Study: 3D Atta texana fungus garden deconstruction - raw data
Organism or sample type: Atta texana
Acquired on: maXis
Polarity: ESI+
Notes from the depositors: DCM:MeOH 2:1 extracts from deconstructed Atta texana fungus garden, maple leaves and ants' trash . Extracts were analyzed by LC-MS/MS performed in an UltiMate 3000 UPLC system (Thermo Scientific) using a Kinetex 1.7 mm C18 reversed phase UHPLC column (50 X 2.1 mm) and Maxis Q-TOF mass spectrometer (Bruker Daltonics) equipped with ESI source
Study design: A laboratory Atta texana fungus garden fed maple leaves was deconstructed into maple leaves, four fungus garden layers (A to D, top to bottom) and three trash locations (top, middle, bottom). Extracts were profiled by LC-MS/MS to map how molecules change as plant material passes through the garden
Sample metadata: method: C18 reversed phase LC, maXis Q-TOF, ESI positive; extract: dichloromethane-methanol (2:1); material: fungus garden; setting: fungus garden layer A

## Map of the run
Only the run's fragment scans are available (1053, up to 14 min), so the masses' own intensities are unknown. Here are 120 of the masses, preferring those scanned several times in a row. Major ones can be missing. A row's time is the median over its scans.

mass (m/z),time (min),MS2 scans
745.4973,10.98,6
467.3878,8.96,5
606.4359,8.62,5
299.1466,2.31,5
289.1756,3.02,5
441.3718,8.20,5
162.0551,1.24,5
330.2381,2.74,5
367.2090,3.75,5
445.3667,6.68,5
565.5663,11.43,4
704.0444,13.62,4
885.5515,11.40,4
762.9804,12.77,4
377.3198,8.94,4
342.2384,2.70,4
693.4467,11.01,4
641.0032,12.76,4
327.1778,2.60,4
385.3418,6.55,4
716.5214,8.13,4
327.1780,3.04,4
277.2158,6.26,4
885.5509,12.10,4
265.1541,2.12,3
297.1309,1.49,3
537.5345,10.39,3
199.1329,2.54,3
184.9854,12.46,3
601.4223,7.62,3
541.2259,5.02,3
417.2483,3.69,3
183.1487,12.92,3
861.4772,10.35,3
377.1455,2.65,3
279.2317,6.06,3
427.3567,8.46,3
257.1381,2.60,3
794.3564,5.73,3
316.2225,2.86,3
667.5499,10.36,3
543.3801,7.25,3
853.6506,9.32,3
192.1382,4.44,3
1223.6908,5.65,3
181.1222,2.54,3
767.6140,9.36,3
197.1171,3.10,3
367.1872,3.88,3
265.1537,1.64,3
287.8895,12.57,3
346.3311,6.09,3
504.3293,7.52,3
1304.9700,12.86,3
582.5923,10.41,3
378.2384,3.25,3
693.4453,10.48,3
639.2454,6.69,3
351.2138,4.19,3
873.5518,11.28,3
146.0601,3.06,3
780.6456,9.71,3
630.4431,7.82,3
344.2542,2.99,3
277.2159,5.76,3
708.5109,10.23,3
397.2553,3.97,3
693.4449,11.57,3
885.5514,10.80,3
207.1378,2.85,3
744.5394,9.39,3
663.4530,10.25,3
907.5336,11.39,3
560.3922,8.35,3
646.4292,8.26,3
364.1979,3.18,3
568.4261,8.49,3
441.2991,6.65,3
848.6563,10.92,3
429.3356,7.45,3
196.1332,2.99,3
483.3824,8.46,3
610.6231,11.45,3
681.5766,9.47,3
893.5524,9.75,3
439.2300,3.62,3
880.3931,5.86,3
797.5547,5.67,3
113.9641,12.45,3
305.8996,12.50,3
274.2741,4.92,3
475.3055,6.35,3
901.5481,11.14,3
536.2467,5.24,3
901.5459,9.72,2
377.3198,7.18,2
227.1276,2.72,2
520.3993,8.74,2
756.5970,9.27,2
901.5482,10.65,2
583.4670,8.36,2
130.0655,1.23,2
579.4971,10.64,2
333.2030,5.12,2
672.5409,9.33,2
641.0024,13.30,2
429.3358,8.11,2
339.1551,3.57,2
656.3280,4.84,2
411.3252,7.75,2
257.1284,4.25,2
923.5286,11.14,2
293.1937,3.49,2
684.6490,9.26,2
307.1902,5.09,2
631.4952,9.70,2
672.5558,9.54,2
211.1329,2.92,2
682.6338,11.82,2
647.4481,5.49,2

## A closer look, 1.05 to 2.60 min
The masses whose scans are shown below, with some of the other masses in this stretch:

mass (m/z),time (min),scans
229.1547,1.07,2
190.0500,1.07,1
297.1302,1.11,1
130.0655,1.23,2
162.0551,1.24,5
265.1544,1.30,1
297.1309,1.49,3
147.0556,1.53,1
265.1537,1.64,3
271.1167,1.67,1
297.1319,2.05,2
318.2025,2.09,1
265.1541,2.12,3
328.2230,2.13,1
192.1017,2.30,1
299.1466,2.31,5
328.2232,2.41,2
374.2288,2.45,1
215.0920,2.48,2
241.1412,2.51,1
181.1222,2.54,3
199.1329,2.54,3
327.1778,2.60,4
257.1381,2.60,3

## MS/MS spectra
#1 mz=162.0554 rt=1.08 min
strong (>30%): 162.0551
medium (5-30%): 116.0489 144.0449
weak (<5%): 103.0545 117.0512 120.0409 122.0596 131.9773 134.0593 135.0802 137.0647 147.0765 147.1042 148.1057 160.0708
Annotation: The ion is C9H8NO2+. Possibly formed in the source. (p = 1.00).
Assigned peaks:
- 162.0551 = C9H8NO2+ precursor
- 144.0449 = C9H6NO+ (loss of H2O)
- 134.0593 = C8H8NO+ (loss of CO)
- 116.0489 = C8H6N+ (loss of CH2O2)
- 103.0545 = C8H7+ (loss of CHNO2)

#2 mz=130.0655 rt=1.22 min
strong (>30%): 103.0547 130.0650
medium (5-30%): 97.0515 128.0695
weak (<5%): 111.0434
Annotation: The ion is C9H8N+. This scan alone may not settle the call. (p = 0.94).
Assigned peaks:
- 130.0650 = C9H8N+ precursor
- 103.0547 = C8H7+ (loss of HCN)

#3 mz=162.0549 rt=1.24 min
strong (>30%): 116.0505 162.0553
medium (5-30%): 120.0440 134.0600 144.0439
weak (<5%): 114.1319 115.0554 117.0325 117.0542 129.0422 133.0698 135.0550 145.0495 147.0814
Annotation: The ion is C9H8NO2+. This scan alone may not settle the call.

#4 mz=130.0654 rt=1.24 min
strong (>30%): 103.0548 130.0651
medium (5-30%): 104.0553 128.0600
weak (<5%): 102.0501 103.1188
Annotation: The ion is C9H8N+. (p = 0.96).
Assigned peaks:
- 103.0548 = C8H7+ (loss of HCN)

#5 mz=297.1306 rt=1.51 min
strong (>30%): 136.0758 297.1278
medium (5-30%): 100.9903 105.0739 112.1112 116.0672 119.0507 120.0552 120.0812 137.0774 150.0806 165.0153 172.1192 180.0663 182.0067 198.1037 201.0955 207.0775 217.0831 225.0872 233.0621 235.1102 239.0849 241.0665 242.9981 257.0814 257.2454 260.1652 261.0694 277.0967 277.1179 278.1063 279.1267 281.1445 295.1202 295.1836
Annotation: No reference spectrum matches. Formula: undetermined. Small ions: 136.0758 C8H10NO+, 120.0552 C6H6N3+, 112.1112 C7H14N+.

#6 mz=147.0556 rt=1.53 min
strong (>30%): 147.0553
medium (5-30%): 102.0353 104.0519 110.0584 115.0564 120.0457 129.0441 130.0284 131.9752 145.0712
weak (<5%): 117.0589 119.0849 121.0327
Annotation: The ion is C8H7N2O+. This scan alone may not settle the call.

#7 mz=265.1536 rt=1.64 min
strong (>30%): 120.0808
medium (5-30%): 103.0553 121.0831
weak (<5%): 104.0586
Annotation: Likely formula C14H20N2O3 ([M+H]+, ion C14H21N2O3+). This scan alone may not settle the call. (p = 0.89).
Chance of each structure for C14H20N2O3 [M+H]+:
- 2-(butylcarbamoylamino)-3-phenylpropanoic acid, CCCCNC(=O)NC(Cc1ccccc1)C(=O)O (17%)
- Phenylalanylvaline, CC(C)C(NC(=O)C(N)Cc1ccccc1)C(=O)O (13%)
- 2-(butan-2-ylcarbamoylamino)-3-phenylpropanoic acid, CCC(C)NC(=O)NC(Cc1ccccc1)C(=O)O (4%)
- Phenamide, CC(C)(N)CC(=O)NC(Cc1ccccc1)C(=O)O (3%)
- other (63%)
Assigned peaks:
- 120.0808 = C8H10N+

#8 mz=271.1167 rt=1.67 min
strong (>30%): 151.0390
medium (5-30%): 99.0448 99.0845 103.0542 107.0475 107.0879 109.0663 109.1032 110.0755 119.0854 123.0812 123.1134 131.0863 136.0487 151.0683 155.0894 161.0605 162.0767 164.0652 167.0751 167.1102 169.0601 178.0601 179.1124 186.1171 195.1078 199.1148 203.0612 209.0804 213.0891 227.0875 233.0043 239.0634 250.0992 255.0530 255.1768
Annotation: Ion formula probably C13H19O6+. This scan alone may not settle the call. (p = 0.81).
Assigned peaks:
- 209.0804 = C11H13O4+ (loss of C2H6O2)
- 161.0605 = C10H9O2+
- 151.0390 = C8H7O3+
- 131.0863 = C10H11+
- 123.0812 = C8H11O+
- 119.0854 = C9H11+
- 103.0542 = C8H7+
- 99.0448 = C5H7O2+

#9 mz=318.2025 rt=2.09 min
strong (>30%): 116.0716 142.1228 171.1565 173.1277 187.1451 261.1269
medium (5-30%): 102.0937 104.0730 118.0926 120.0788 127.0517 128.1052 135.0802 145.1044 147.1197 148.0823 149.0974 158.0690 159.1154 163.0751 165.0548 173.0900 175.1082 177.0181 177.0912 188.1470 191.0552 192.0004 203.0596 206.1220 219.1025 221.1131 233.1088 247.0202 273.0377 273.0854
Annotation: Ion formula probably C14H28N3O5+. The call may need more than this one scan.

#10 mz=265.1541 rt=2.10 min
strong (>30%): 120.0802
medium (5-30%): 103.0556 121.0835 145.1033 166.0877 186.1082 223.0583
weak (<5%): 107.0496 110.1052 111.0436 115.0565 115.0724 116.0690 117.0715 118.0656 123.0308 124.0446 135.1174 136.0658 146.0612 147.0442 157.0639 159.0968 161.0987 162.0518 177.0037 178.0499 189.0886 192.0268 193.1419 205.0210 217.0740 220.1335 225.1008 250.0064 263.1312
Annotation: Likely formula C14H20N2O3 ([M+H]+, ion C14H21N2O3+). (p = 0.98).
Assigned peaks:
- 120.0802 = C8H10N+
- 118.0656 = C8H8N+
- 107.0496 = C7H7O+

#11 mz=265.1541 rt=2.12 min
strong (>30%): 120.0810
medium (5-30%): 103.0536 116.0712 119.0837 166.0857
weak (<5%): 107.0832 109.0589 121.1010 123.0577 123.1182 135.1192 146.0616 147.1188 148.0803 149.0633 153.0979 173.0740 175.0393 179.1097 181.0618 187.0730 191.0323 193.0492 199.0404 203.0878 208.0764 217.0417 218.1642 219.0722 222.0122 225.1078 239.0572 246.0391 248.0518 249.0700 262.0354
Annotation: Likely formula C14H20N2O3 ([M+H]+, ion C14H21N2O3+). (p = 0.98).
Assigned peaks:
- 166.0857 = C9H12NO2+ (loss of C5H9NO)
- 120.0810 = C8H10N+
- 116.0712 = C5H10NO2+
- 103.0536 = C8H7+

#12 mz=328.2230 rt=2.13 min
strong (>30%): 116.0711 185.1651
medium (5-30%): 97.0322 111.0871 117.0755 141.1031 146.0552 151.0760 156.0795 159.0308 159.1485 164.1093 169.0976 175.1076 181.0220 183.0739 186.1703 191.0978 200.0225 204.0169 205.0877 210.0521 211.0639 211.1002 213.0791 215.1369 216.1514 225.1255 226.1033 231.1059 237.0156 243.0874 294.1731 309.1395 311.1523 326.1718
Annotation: Likely formula C16H29N3O4 ([M+H]+, ion C16H30N3O4+). (p = 0.85).
Chance of each structure for C16H29N3O4 [M+H]+:
- Ile-Val-Pro, CCC(C)C(N)C(=O)NC(C(=O)N1CCCC1C(=O)O)C(C)C (20%)
- Leu-Val-Pro, CC(C)CC(N)C(=O)NC(C(=O)N1CCCC1C(=O)O)C(C)C (12%)
- Val-Ile-Pro, CCC(C)C(NC(=O)C(N)C(C)C)C(=O)N1CCCC1C(=O)O (6%)
- Val-Leu-Pro, CC(C)CC(NC(=O)C(N)C(C)C)C(=O)N1CCCC1C(=O)O (5%)
- other (57%)
Assigned peaks:
- 185.1651 = C10H21N2O+
- 175.1076 = C7H15N2O3+
- 169.0976 = C8H13N2O2+
- 159.1485 = C8H19N2O+
- 151.0760 = C9H11O2+
- 146.0552 = C4H8N3O3+
- 141.1031 = C7H13N2O+
- 116.0711 = C5H10NO2+

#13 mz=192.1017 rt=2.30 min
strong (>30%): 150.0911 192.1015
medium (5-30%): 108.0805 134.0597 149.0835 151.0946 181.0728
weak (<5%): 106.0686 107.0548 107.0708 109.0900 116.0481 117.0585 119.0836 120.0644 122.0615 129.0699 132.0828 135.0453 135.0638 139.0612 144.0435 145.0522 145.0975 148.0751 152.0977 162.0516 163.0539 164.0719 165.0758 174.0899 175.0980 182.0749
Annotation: The ion is C11H14NO2+. This scan alone may not settle the call. (p = 0.97).
Assigned peaks:
- 192.1015 = C11H14NO2+ precursor
- 150.0911 = C9H12NO+ (loss of C2H2O)
- 149.0835 = C9H11NO+•
- 144.0435 = C9H6NO+
- 134.0597 = C8H8NO+ (loss of C3H6O)
- 108.0805 = C7H10N+ (loss of C4H4O2)

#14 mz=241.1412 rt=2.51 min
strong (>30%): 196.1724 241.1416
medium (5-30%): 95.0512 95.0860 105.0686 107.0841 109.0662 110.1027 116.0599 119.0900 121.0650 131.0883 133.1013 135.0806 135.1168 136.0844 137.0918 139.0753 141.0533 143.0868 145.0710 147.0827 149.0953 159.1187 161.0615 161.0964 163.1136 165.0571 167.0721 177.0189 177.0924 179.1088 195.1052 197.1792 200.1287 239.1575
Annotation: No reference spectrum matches. Formula: undetermined.

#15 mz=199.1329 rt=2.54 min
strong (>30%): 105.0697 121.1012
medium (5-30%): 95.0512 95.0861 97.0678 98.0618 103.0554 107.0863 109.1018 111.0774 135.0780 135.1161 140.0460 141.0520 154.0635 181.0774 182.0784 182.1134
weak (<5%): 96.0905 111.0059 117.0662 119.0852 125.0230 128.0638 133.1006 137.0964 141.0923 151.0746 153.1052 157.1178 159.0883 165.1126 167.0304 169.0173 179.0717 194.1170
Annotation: The ion is C11H19O3+. (p = 0.94).
Assigned peaks:
- 151.0746 = C9H11O2+
- 135.1161 = C10H15+ (loss of CH2O2 + H2O)
- 121.1012 = C9H13+ (loss of C2H6O3)
- 109.1018 = C8H13+ (loss of C3H6O3)
- 107.0863 = C8H11+ (loss of C3H8O3)
- 105.0697 = C8H9+
- 95.0861 = C7H11+

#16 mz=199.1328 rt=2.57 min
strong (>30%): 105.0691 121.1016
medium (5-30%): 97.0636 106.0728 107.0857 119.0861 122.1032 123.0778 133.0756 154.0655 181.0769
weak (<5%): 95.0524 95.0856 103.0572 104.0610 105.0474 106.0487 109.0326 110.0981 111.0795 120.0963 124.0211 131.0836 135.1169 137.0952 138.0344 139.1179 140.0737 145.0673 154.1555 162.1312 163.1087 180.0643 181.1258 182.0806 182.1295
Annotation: The ion is C11H19O3+. This scan alone may not settle the call. (p = 0.96).
Assigned peaks:
- 137.0952 = C9H13O+ (loss of C2H6O2)
- 135.1169 = C10H15+ (loss of CH2O2 + H2O)
- 121.1016 = C9H13+ (loss of C2H6O3)
- 119.0861 = C9H11+
- 111.0795 = C7H11O+ (loss of C4H8O2)
- 107.0857 = C8H11+ (loss of C3H8O3)
- 105.0691 = C8H9+

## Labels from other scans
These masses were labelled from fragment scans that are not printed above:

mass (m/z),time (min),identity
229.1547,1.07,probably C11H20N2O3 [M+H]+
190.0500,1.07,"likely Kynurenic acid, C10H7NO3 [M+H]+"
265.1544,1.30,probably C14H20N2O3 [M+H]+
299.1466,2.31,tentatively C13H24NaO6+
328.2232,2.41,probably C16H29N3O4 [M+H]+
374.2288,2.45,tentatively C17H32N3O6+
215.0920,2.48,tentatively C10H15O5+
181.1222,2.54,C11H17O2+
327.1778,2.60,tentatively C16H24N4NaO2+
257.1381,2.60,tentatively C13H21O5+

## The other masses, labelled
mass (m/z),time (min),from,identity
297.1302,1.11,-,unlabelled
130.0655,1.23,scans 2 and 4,probably C9H8N+
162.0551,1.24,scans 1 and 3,C9H8NO2+
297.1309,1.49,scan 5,unlabelled
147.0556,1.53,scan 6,probably C8H7N2O+
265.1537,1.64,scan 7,probably C14H20N2O3 [M+H]+
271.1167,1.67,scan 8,tentatively C13H19O6+
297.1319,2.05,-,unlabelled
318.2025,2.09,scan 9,tentatively C14H28N3O5+
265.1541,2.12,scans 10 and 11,probably C14H20N2O3 [M+H]+
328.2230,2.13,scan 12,probably C16H29N3O4 [M+H]+
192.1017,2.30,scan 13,probably C11H14NO2+
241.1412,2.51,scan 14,unlabelled
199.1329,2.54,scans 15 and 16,C11H19O3+